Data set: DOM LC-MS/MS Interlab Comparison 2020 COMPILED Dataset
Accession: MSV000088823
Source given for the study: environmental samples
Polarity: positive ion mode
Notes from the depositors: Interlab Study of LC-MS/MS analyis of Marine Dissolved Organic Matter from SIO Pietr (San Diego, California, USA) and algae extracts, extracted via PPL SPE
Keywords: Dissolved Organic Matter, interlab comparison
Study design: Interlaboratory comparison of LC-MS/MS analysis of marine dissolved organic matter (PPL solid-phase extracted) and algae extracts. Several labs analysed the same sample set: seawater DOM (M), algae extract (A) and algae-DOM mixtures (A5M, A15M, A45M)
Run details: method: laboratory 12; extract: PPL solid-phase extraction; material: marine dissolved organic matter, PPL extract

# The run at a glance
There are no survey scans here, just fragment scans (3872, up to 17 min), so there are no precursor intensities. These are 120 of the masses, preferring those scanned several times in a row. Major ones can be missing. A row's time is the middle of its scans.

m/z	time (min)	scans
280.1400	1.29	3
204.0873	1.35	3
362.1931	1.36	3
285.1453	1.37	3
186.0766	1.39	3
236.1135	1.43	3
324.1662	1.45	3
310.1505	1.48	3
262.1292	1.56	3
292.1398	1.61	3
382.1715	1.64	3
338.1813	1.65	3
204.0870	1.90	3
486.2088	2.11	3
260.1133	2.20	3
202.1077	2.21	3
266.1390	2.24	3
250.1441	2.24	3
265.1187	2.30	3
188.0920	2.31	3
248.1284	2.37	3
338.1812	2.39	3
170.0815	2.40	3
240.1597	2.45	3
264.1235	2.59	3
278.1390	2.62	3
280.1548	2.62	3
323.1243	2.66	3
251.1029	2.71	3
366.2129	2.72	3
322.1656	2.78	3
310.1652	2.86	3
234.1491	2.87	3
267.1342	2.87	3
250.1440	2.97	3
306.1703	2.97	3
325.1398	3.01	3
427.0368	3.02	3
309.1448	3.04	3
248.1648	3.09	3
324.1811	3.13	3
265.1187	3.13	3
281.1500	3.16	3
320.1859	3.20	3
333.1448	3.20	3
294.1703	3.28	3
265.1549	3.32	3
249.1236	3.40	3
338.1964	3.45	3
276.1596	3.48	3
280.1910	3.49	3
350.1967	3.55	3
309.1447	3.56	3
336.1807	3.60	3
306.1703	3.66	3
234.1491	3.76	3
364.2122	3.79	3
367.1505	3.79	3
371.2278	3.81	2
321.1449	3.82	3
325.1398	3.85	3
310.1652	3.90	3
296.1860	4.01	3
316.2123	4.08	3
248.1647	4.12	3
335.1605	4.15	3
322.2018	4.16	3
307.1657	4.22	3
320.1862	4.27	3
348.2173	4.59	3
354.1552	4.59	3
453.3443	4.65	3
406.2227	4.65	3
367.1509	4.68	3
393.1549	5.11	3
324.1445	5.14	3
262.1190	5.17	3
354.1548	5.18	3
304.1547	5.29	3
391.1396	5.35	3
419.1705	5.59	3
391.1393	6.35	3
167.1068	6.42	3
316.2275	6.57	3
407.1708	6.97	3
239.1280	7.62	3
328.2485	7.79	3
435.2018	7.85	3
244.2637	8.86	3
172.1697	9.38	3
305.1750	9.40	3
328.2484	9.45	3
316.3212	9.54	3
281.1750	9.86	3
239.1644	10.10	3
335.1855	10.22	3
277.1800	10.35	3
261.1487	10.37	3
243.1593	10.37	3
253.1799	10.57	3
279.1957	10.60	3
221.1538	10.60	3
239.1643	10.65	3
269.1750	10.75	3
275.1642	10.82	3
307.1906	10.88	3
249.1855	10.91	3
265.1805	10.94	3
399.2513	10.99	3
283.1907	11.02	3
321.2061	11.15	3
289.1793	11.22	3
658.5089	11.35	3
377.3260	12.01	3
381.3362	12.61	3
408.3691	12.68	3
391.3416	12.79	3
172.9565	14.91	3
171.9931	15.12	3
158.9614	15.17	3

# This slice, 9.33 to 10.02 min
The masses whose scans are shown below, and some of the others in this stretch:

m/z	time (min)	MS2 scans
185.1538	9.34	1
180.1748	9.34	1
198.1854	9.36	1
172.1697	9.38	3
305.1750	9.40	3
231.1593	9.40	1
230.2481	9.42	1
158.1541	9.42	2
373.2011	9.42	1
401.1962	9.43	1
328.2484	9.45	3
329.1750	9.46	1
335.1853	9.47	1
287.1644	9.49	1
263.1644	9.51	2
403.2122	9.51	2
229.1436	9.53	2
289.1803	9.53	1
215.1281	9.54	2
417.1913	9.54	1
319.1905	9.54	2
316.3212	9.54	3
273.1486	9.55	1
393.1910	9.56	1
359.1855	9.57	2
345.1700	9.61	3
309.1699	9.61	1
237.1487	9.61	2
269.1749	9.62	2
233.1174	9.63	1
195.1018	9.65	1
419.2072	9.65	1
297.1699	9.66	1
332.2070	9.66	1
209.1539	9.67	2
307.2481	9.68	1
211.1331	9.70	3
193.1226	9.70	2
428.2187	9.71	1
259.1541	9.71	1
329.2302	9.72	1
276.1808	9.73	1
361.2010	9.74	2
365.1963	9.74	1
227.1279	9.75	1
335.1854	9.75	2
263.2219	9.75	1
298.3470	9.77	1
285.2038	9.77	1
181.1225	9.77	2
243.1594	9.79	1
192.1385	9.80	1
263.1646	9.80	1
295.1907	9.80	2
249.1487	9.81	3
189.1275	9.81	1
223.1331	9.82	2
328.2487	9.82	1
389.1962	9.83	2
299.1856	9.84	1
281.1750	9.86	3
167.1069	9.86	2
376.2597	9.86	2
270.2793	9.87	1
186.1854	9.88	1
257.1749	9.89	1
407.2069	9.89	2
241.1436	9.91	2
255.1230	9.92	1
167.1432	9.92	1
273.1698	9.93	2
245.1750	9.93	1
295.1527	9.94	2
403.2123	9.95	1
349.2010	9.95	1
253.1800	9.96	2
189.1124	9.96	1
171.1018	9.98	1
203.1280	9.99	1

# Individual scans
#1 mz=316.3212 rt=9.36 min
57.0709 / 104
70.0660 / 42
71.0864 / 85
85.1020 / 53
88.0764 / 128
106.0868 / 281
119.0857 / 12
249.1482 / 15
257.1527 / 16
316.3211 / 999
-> The ion is C19H42NO2+.
Peak assignments: 57.0709: C4H9+; 71.0864: C5H11+; 85.1020: C6H13+; 316.3211: precursor

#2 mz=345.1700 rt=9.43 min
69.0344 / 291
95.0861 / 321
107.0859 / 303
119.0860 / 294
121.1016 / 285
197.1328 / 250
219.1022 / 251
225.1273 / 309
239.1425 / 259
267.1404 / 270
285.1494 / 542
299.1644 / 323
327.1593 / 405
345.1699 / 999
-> The ion is C20H25O5+.
Peak assignments: 69.0344: C4H5O+; 95.0861: C7H11+; 107.0859: C8H11+; 119.0860: C9H11+; 197.1328: C15H17+; 219.1022: C13H15O3+; 225.1273: C16H17O+; 267.1404: C18H19O2+ (C2H6O3 lost); 285.1494: C18H21O3+ (C2H4O2 lost); 299.1644: C19H23O3+ (CH2O2 lost); 327.1593: C20H23O4+ (H2O lost); 345.1699: precursor

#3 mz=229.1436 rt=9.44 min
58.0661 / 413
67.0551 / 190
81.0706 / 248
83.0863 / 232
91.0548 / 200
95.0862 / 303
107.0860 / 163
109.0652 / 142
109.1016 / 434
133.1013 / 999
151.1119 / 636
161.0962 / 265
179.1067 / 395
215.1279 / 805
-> Ion C12H21O4+, likely [M+H]+ of C12H20O4; structure open.
Peak assignments: 67.0551: C5H7+; 81.0706: C6H9+; 83.0863: C6H11+; 91.0548: C7H7+; 95.0862: C7H11+; 107.0860: C8H11+; 109.0652: C7H9O+; 109.1016: C8H13+; 151.1119: C10H15O+ (C2H6O3 lost); 161.0962: C11H13O+; 179.1067: C11H15O2+; 215.1279: C11H19O4+ (CH2 lost)

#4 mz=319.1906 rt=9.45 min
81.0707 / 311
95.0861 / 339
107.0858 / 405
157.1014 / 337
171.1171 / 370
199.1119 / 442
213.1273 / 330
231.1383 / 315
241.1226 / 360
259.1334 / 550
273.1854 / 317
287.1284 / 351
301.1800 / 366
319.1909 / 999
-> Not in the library, but it fragments like parthenolide (C=C1C(=O)OC2C1CCC(C)=CCCC1(C)OC21) offset by +70.0419 = +C4H6O. Ion C19H27O4+, neutral C19H26O4. Treat the relationship as a lead only.
Peak assignments: 81.0707: C6H9+; 95.0861: C7H11+; 107.0858: C8H11+; 157.1014: C12H13+; 171.1171: C13H15+; 199.1119: C14H15O+; 213.1273: C15H17O+; 231.1383: C15H19O2+ (C4H8O2 lost); 241.1226: C16H17O2+; 259.1334: C16H19O3+ (C3H8O lost); 273.1854: C18H25O2+ (CH2O2 lost); 301.1800: C19H25O3+ (H2O lost); 319.1909: precursor

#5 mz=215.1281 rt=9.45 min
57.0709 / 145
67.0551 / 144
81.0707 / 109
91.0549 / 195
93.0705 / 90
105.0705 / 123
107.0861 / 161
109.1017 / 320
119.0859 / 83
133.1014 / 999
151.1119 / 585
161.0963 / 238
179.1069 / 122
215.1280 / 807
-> The ion is C11H19O4+.
Peak assignments: 57.0709: C4H9+; 67.0551: C5H7+; 81.0707: C6H9+; 91.0549: C7H7+; 93.0705: C7H9+; 105.0705: C8H9+; 107.0861: C8H11+; 109.1017: C8H13+; 119.0859: C9H11+; 151.1119: C10H15O+ (CH2O2 + H2O lost); 161.0963: C11H13O+ (3 H2O lost); 179.1069: C11H15O2+ (2 H2O lost); 215.1280: precursor

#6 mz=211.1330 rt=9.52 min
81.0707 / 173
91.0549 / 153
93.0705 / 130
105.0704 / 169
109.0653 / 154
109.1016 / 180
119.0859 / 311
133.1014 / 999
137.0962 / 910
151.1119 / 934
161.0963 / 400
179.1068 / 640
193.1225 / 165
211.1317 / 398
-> The ion is C12H19O3+.
Peak assignments: 81.0707: C6H9+; 91.0549: C7H7+; 93.0705: C7H9+; 105.0704: C8H9+; 109.0653: C7H9O+; 109.1016: C8H13+; 119.0859: C9H11+ (C3H8O3 lost); 137.0962: C9H13O+ (C3H6O2 lost); 151.1119: C10H15O+ (C2H4O2 lost); 161.0963: C11H13O+; 179.1068: C11H15O2+ (CH4O lost); 193.1225: C12H17O2+ (H2O lost); 211.1317: precursor

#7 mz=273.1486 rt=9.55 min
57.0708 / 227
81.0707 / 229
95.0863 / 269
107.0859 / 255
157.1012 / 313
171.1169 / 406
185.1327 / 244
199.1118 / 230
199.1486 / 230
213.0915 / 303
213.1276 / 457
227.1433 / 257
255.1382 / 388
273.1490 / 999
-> The ion is C17H21O3+.
Peak assignments: 57.0708: C4H9+; 81.0707: C6H9+; 95.0863: C7H11+; 107.0859: C8H11+; 157.1012: C12H13+; 171.1169: C13H15+; 185.1327: C14H17+ (C3H4O3 lost); 199.1118: C14H15O+ (C3H6O2 lost); 199.1486: C15H19+ (C2H2O3 lost); 213.0915: C14H13O2+ (C3H8O lost); 213.1276: C15H17O+ (C2H4O2 lost); 227.1433: C16H19O+ (CH2O2 lost); 255.1382: C17H19O2+ (H2O lost); 273.1490: precursor

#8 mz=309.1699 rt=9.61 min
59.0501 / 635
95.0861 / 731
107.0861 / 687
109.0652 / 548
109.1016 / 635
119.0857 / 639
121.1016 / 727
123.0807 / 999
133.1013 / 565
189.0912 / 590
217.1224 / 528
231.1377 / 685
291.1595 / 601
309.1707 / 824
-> Ion C17H25O5+; neutral C17H24O5, RDBE 6; structure open.
Peak assignments: 59.0501: C3H7O+; 95.0861: C7H11+; 107.0861: C8H11+; 109.0652: C7H9O+; 109.1016: C8H13+; 119.0857: C9H11+; 189.0912: C12H13O2+; 217.1224: C14H17O2+ (C3H8O3 lost); 231.1377: C15H19O2+ (C2H6O3 lost); 291.1595: C17H23O4+ (H2O lost); 309.1707: precursor

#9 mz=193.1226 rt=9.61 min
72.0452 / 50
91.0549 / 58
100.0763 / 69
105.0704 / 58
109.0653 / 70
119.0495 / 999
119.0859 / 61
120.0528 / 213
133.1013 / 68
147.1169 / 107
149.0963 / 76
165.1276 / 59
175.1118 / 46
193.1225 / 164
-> The ion is C12H17O2+.
Peak assignments: 91.0549: C7H7+; 105.0704: C8H9+ (C4H8O2 lost); 109.0653: C7H9O+ (C5H8O lost); 119.0495: C8H7O+ (C4H10O lost); 119.0859: C9H11+ (C3H6O2 lost); 147.1169: C11H15+ (CH2O2 lost); 149.0963: C10H13O+ (C2H4O lost); 165.1276: C11H17O+ (CO lost); 175.1118: C12H15O+ (H2O lost); 193.1225: precursor

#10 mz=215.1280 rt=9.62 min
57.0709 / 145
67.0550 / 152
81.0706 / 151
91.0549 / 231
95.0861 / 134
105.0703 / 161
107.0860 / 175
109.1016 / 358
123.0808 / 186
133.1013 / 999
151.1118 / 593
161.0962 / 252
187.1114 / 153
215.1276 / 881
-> The ion is C11H19O4+.
Peak assignments: 57.0709: C4H9+; 67.0550: C5H7+; 81.0706: C6H9+; 91.0549: C7H7+; 95.0861: C7H11+; 105.0703: C8H9+; 107.0860: C8H11+; 109.1016: C8H13+; 151.1118: C10H15O+ (CH2O2 + H2O lost); 161.0962: C11H13O+ (3 H2O lost); 215.1276: precursor

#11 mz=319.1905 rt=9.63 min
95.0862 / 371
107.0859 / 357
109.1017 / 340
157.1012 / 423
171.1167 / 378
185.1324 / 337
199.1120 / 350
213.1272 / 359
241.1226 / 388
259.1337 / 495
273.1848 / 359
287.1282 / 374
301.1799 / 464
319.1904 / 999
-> The ion is C19H27O4+.
Peak assignments: 95.0862: C7H11+; 107.0859: C8H11+; 109.1017: C8H13+; 157.1012: C12H13+; 171.1167: C13H15+; 185.1324: C14H17+; 199.1120: C14H15O+; 213.1272: C15H17O+; 241.1226: C16H17O2+; 259.1337: C16H19O3+ (C3H8O lost); 273.1848: C18H25O2+ (CH2O2 lost); 301.1799: C19H25O3+ (H2O lost); 319.1904: precursor

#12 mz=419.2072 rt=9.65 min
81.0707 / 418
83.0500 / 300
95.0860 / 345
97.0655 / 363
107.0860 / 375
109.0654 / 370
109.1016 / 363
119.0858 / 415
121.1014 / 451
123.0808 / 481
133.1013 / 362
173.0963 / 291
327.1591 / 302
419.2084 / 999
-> The ion is C23H31O7+.
Peak assignments: 81.0707: C6H9+; 83.0500: C5H7O+; 95.0860: C7H11+; 97.0655: C6H9O+; 107.0860: C8H11+; 109.0654: C7H9O+; 109.1016: C8H13+; 119.0858: C9H11+; 173.0963: C12H13O+; 327.1591: C20H23O4+ (C3H8O3 lost); 419.2084: precursor

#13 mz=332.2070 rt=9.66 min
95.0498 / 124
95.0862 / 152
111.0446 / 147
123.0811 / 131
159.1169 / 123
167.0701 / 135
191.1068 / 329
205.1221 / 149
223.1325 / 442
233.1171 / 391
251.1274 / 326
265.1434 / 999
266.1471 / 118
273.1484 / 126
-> Ion C16H30NO6+, likely [M+NH4]+ of C16H26O6; structure open.
Peak assignments: 95.0498: C6H7O+; 95.0862: C7H11+; 111.0446: C6H7O2+; 159.1169: C12H15+; 167.0701: C9H11O3+; 205.1221: C13H17O2+; 223.1325: C13H19O3+; 233.1171: C14H17O3+; 251.1274: C14H19O4+; 265.1434: C15H21O4+

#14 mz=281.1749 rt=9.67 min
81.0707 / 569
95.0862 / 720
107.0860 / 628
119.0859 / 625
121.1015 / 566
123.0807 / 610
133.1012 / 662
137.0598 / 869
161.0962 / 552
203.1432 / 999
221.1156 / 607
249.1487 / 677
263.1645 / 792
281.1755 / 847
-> The ion is C16H25O4+.
Peak assignments: 81.0707: C6H9+; 95.0862: C7H11+; 107.0860: C8H11+; 119.0859: C9H11+; 137.0598: C8H9O2+; 161.0962: C11H13O+; 203.1432: C14H19O+ (C2H6O3 lost); 249.1487: C15H21O3+ (CH4O lost); 263.1645: C16H23O3+ (H2O lost); 281.1755: precursor

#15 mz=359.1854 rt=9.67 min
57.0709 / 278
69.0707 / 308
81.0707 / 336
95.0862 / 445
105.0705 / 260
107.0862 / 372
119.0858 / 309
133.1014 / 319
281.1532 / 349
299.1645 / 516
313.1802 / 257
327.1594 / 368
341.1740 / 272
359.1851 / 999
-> The ion is C21H27O5+.
Peak assignments: 57.0709: C4H9+; 69.0707: C5H9+; 81.0707: C6H9+; 95.0862: C7H11+; 105.0705: C8H9+; 107.0862: C8H11+; 119.0858: C9H11+; 281.1532: C19H21O2+ (C2H6O3 lost); 299.1645: C19H23O3+ (C2H4O2 lost); 313.1802: C20H25O3+ (CH2O2 lost); 327.1594: C20H23O4+ (CH4O lost); 359.1851: precursor

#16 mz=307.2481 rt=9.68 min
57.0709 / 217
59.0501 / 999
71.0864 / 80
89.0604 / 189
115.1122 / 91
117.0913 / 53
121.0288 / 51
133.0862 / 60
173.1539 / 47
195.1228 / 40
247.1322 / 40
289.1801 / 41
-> Ion C16H35O5+, likely [M+H]+ of C16H34O5; structure open. Likely class: Organooxygen compounds.
Chance of each structure for C16H34O5 [M+H]+: 3-[3-[3-(3-butoxypropoxy)propoxy]propoxy]propan-1-ol, CCCCOCCCOCCCOCCCOCCCO (18%); CCCCOCC(C)OCC(C)OCC(C)OCC(C)O (14%); not listed (68%)
Peak assignments: 57.0709: C4H9+; 59.0501: C3H7O+; 71.0864: C5H11+; 89.0604: C4H9O2+; 115.1122: C7H15O+; 117.0913: C6H13O2+; 173.1539: C10H21O2+; 195.1228: C8H19O5+

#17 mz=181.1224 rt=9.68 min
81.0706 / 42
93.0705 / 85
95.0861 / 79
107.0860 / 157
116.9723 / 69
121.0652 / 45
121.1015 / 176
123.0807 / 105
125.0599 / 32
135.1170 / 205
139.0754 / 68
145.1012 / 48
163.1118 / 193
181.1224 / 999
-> Putatively Dihydroactinidiolide (C11H16O2, [M+H]+): CC1(C)CCCC2(C)OC(=O)C=C12 No standard was run, so an isomer is possible.
Peak assignments: 81.0706: C6H9+; 93.0705: C7H9+ (C4H8O2 lost); 95.0861: C7H11+ (C4H6O2 lost); 107.0860: C8H11+ (C3H6O2 lost); 121.0652: C8H9O+ (C3H8O lost); 125.0599: C7H9O2+ (C4H8 lost); 135.1170: C10H15+ (CH2O2 lost); 139.0754: C8H11O2+ (C3H6 lost); 145.1012: C11H13+ (2 H2O lost); 163.1118: C11H15O+ (H2O lost); 181.1224: precursor

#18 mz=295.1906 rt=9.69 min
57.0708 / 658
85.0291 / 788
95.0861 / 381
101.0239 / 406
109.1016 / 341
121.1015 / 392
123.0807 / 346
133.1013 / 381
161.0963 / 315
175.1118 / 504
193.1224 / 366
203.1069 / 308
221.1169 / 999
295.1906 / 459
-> The ion is C17H27O4+.
Peak assignments: 57.0708: C4H9+; 85.0291: C4H5O2+; 95.0861: C7H11+; 101.0239: C4H5O3+; 109.1016: C8H13+; 161.0963: C11H13O+; 175.1118: C12H15O+; 193.1224: C12H17O2+; 221.1169: C13H17O3+ (C4H10O lost); 295.1906: precursor

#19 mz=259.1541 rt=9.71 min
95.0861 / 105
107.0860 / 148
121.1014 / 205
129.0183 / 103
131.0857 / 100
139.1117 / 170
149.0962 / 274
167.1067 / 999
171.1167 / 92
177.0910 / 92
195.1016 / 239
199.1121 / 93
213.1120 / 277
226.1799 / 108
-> Ion C13H23O5+, likely [M+H]+ of C13H22O5; structure open.
Peak assignments: 95.0861: C7H11+; 107.0860: C8H11+; 129.0183: C5H5O4+; 131.0857: C10H11+; 139.1117: C9H15O+; 149.0962: C10H13O+; 167.1067: C10H15O2+ (C3H8O3 lost); 177.0910: C11H13O2+; 195.1016: C11H15O3+; 213.1120: C11H17O4+ (C2H6O lost)

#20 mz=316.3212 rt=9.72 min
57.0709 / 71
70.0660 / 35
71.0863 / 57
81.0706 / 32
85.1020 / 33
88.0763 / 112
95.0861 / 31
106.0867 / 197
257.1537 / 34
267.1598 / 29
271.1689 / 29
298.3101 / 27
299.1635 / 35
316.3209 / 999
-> The ion is C19H42NO2+.
Peak assignments: 57.0709: C4H9+; 71.0863: C5H11+; 81.0706: C6H9+; 85.1020: C6H13+; 95.0861: C7H11+; 298.3101: C19H40NO+ (H2O lost); 316.3209: precursor

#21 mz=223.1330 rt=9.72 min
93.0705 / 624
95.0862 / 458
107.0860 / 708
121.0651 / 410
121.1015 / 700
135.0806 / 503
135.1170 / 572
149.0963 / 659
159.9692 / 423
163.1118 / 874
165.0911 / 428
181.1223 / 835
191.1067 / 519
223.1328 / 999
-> The ion is C13H19O3+.
Peak assignments: 93.0705: C7H9+; 95.0862: C7H11+; 107.0860: C8H11+; 121.0651: C8H9O+; 135.0806: C9H11O+ (C4H8O2 lost); 135.1170: C10H15+ (C3H4O3 lost); 149.0963: C10H13O+ (C3H6O2 lost); 163.1118: C11H15O+ (C2H4O2 lost); 165.0911: C10H13O2+ (C3H6O lost); 181.1223: C11H17O2+ (C2H2O lost); 191.1067: C12H15O2+ (CH4O lost); 223.1328: precursor

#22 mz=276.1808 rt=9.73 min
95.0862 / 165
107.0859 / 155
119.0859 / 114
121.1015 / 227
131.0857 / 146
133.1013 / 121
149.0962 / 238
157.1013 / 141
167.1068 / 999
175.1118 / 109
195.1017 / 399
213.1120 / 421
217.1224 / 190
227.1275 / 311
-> Comes out with scan 19, and together they fit one molecule, C13H22O5, as [M+H]+ there and [M+NH4]+ here. So this ion is probably C13H26NO5+.
Peak assignments: 95.0862: C7H11+; 107.0859: C8H11+; 119.0859: C9H11+; 131.0857: C10H11+; 149.0962: C10H13O+; 157.1013: C12H13+; 167.1068: C10H15O2+; 175.1118: C12H15O+; 195.1017: C11H15O3+; 213.1120: C11H17O4+; 227.1275: C12H19O4+

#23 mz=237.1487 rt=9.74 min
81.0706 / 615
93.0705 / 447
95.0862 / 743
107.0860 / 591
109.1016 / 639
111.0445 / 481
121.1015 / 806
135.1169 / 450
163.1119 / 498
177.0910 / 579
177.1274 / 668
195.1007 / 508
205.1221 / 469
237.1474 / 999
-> Level 3: related to the [M+H-H2O]+ ion of Walleminone, C=C1CC(O)C(O)C(C)C(=O)CC2C1CC2(C)C, with +O -CH2 (+1.9793 Da). Ion formula C14H21O3+. The scaffold is a hypothesis.
Peak assignments: 81.0706: C6H9+; 93.0705: C7H9+; 95.0862: C7H11+; 107.0860: C8H11+; 109.1016: C8H13+; 111.0445: C6H7O2+; 135.1169: C10H15+; 163.1119: C11H15O+ (C3H6O2 lost); 177.0910: C11H13O2+ (C3H8O lost); 177.1274: C12H17O+ (C2H4O2 lost); 237.1474: precursor

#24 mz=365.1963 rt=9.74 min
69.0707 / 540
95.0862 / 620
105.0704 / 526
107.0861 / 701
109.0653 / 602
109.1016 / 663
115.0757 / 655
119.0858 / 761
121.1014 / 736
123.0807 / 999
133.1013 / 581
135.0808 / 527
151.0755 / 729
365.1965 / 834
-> Ion C20H29O6+, likely [M+H]+ of C20H28O6; structure open.
Peak assignments: 69.0707: C5H9+; 95.0862: C7H11+; 105.0704: C8H9+; 107.0861: C8H11+; 109.0653: C7H9O+; 109.1016: C8H13+; 115.0757: C6H11O2+; 119.0858: C9H11+; 135.0808: C9H11O+; 151.0755: C9H11O2+; 365.1965: precursor

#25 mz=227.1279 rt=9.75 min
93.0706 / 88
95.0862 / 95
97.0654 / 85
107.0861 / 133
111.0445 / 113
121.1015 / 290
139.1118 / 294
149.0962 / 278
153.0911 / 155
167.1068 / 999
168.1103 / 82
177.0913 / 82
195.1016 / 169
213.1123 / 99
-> The ion is C12H19O4+.
Peak assignments: 93.0706: C7H9+; 95.0862: C7H11+; 97.0654: C6H9O+; 107.0861: C8H11+; 111.0445: C6H7O2+; 139.1118: C9H15O+ (C3H4O3 lost); 149.0962: C10H13O+ (C2H6O3 lost); 153.0911: C9H13O2+ (C3H6O2 lost); 167.1068: C10H15O2+ (C2H4O2 lost); 177.0913: C11H13O2+; 195.1016: C11H15O3+ (CH4O lost); 213.1123: C11H17O4+ (CH2 lost)

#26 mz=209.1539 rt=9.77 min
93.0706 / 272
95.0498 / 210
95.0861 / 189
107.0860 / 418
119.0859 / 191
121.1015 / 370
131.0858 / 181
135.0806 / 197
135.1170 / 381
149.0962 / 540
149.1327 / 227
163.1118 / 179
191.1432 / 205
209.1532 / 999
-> The ion is C13H21O2+.
Peak assignments: 93.0706: C7H9+; 95.0498: C6H7O+; 95.0861: C7H11+; 107.0860: C8H11+; 119.0859: C9H11+ (C4H10O2 lost); 131.0858: C10H11+; 135.0806: C9H11O+ (C4H10O lost); 135.1170: C10H15+ (C3H6O2 lost); 149.0962: C10H13O+ (C3H8O lost); 149.1327: C11H17+ (C2H4O2 lost); 163.1118: C11H15O+ (C2H6O lost); 191.1432: C13H19O+ (H2O lost); 209.1532: precursor

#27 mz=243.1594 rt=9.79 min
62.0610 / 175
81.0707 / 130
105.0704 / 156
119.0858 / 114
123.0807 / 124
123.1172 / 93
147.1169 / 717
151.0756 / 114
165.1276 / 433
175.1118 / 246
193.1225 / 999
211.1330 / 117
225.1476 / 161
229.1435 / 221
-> Ion C13H23O4+, likely [M+H]+ of C13H22O4; structure open.
Peak assignments: 81.0707: C6H9+; 105.0704: C8H9+; 119.0858: C9H11+; 123.1172: C9H15+; 147.1169: C11H15+; 165.1276: C11H17O+ (C2H6O3 lost); 175.1118: C12H15O+; 193.1225: C12H17O2+; 211.1330: C12H19O3+ (CH4O lost); 229.1435: C12H21O4+ (CH2 lost)

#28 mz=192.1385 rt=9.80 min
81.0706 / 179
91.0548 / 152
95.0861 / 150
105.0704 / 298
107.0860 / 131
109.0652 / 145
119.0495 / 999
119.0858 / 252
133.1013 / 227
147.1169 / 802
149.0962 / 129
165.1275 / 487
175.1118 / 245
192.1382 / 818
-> The ion is C12H18NO+.
Peak assignments: 81.0706: C6H9+; 91.0548: C7H7+; 95.0861: C7H11+ (C5H7NO lost); 105.0704: C8H9+ (C4H9NO lost); 107.0860: C8H11+ (C4H7NO lost); 109.0652: C7H9O+ (C5H9N lost); 119.0495: C8H7O+ (C4H11N lost); 119.0858: C9H11+ (C3H7NO lost); 147.1169: C11H15+ (CH3NO lost); 149.0962: C10H13O+ (C2H5N lost); 165.1275: C11H17O+ (HCN lost); 175.1118: C12H15O+ (NH3 lost); 192.1382: precursor

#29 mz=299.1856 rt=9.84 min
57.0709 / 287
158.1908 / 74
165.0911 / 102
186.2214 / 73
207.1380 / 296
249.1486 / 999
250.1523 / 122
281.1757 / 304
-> Ion C16H27O5+, likely [M+H]+ of C16H26O5; structure open.
Peak assignments: 57.0709: C4H9+; 165.0911: C10H13O2+; 207.1380: C13H19O2+ (C3H8O3 lost); 249.1486: C15H21O3+; 281.1757: C16H25O4+ (H2O lost)

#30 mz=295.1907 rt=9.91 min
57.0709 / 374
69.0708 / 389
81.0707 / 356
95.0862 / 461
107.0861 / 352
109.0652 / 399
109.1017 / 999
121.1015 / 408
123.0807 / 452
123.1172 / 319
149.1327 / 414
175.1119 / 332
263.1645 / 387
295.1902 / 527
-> Ion C17H27O4+, likely [M+H]+ of C17H26O4; structure open.
Chance of each structure for C17H26O4 [M+H]+: Phytuberin, CC(=O)OC(C)(C)C1CCC2(C)COC3(C)C=COC23C1 (6%); C=C1C(C)CCC2(C)C1CC=C1C(OC)OC(OC)C12O (5%); not listed (89%)
Peak assignments: 57.0709: C4H9+; 69.0708: C5H9+; 81.0707: C6H9+; 95.0862: C7H11+; 107.0861: C8H11+; 109.0652: C7H9O+; 109.1017: C8H13+; 123.1172: C9H15+; 149.1327: C11H17+; 175.1119: C12H15O+; 263.1645: C16H23O3+ (CH4O lost); 295.1902: precursor

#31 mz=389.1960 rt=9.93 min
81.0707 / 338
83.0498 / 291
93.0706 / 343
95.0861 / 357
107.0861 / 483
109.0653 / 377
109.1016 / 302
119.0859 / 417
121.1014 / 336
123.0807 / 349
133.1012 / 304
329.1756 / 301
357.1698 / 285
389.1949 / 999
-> The ion is C22H29O6+.
Peak assignments: 81.0707: C6H9+; 83.0498: C5H7O+; 93.0706: C7H9+; 95.0861: C7H11+; 107.0861: C8H11+; 109.0653: C7H9O+; 109.1016: C8H13+; 119.0859: C9H11+; 329.1756: C20H25O4+ (C2H4O2 lost); 357.1698: C21H25O5+ (CH4O lost); 389.1949: precursor

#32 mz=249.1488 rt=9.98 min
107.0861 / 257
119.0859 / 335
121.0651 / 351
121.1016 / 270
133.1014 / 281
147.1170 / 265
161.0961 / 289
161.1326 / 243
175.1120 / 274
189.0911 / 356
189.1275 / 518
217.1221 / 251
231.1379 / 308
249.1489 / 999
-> The ion is C15H21O3+.
Peak assignments: 107.0861: C8H11+; 119.0859: C9H11+; 121.0651: C8H9O+; 147.1170: C11H15+; 161.0961: C11H13O+ (C4H8O2 lost); 161.1326: C12H17+ (C3H4O3 lost); 175.1120: C12H15O+ (C3H6O2 lost); 189.0911: C12H13O2+ (C3H8O lost); 189.1275: C13H17O+ (C2H4O2 lost); 217.1221: C14H17O2+ (CH4O lost); 231.1379: C15H19O2+ (H2O lost); 249.1489: precursor

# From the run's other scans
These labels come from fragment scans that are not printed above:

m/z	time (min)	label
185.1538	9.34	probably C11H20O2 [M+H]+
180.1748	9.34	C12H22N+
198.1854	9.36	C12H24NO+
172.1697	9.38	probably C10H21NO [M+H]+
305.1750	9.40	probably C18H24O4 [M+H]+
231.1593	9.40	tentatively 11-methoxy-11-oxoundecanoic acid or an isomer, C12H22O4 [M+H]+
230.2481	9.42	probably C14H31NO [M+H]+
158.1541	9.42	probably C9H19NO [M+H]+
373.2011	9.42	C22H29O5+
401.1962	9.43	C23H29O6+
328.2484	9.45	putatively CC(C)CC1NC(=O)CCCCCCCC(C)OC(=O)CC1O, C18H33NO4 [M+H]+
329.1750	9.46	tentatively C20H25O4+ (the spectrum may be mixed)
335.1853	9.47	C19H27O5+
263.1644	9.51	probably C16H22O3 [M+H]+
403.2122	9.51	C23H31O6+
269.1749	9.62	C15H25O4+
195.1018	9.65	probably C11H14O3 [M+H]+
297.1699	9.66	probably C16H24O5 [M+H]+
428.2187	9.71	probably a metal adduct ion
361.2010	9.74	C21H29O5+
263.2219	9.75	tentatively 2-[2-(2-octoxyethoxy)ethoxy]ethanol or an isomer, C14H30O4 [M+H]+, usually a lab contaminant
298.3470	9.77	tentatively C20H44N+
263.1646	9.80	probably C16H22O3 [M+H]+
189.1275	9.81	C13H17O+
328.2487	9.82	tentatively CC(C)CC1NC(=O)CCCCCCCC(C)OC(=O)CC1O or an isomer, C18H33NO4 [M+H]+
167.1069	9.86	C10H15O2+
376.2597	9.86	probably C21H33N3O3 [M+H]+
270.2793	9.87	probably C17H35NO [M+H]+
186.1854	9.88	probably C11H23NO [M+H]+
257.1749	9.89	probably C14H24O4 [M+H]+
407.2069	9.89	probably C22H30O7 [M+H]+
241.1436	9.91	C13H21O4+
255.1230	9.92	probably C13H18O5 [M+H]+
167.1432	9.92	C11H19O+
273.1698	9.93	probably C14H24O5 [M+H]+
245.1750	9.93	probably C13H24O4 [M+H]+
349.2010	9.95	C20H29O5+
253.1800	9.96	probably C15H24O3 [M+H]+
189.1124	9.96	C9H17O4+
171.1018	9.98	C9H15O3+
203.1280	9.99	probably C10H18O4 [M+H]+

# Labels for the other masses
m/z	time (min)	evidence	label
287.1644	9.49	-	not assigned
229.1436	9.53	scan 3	probably C12H20O4 [M+H]+
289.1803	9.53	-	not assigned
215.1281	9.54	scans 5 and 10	C11H19O4+
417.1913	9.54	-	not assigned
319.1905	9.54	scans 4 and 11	C19H27O4+
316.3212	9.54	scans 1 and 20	C19H42NO2+
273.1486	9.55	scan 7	C17H21O3+
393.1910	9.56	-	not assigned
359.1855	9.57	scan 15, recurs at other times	C21H27O5+ (perhaps background, or a peak's tail)
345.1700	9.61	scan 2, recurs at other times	C20H25O5+ (perhaps background, or a peak's tail)
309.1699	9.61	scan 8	C17H25O5+
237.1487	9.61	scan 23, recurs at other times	C14H21O3+ (perhaps background, or a peak's tail)
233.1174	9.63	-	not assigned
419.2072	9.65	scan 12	C23H31O7+
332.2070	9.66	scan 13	probably C16H26O6 [M+NH4]+
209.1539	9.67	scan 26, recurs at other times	C13H21O2+ (perhaps background, or a peak's tail)
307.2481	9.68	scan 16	probably C16H34O5 [M+H]+
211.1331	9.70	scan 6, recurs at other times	C12H19O3+ (perhaps background, or a peak's tail)
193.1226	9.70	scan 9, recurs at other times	C12H17O2+ (perhaps background, or a peak's tail)
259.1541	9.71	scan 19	probably C13H22O5 [M+H]+
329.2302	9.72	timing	probably [M+Na]+ of the molecule that gives 307.2481 (C16H34O5)
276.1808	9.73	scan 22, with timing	probably [M+NH4]+ of the molecule that gives 259.1541 (C13H22O5)
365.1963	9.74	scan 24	probably C20H28O6 [M+H]+
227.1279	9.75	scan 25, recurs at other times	C12H19O4+ (perhaps background, or a peak's tail)
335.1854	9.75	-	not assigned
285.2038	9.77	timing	probably [M+Na]+ of the molecule that gives 263.2219 (tentatively 2-[2-(2-octoxyethoxy)ethoxy]ethanol or an isomer), usually a lab contaminant
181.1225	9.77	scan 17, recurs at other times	putatively Dihydroactinidiolide, C11H16O2 [M+H]+ (perhaps background, or a peak's tail)
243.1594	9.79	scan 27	probably C13H22O4 [M+H]+
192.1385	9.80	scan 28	C12H18NO+
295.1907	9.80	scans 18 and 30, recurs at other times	probably C17H26O4 [M+H]+ (perhaps background, or a peak's tail)
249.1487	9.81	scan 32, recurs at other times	C15H21O3+ (perhaps background, or a peak's tail)
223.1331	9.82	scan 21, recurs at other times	C13H19O3+ (perhaps background, or a peak's tail)
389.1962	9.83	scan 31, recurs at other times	C22H29O6+ (perhaps background, or a peak's tail)
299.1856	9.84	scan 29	probably C16H26O5 [M+H]+
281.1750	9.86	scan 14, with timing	probably [M+H-H2O]+ of the molecule that gives 299.1856 (C16H26O5)
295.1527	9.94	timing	probably [M+Na]+ of the molecule that gives 273.1698 (C14H24O5)
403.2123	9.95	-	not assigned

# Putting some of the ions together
- At 9.68 min, 2 masses probably come from one molecule, C16H34O5: 307.2481 [M+H]+ and 329.2302 [M+Na]+.
- At 9.71 min, 2 masses probably come from one molecule, C13H22O5: 259.1541 [M+H]+ and 276.1808 [M+NH4]+.
- At 9.75 min, 2 masses probably come from one molecule, tentatively 2-[2-(2-octoxyethoxy)ethoxy]ethanol or an isomer (C14H30O4), usually a lab contaminant: 263.2219 [M+H]+ and 285.2038 [M+Na]+.
- At 9.84 min, 2 masses probably come from one molecule, C16H26O5: 299.1856 [M+H]+ and 281.1750 [M+H-H2O]+.
- At 9.93 min, 2 masses probably come from one molecule, C14H24O5: 273.1698 [M+H]+ and 295.1527 [M+Na]+.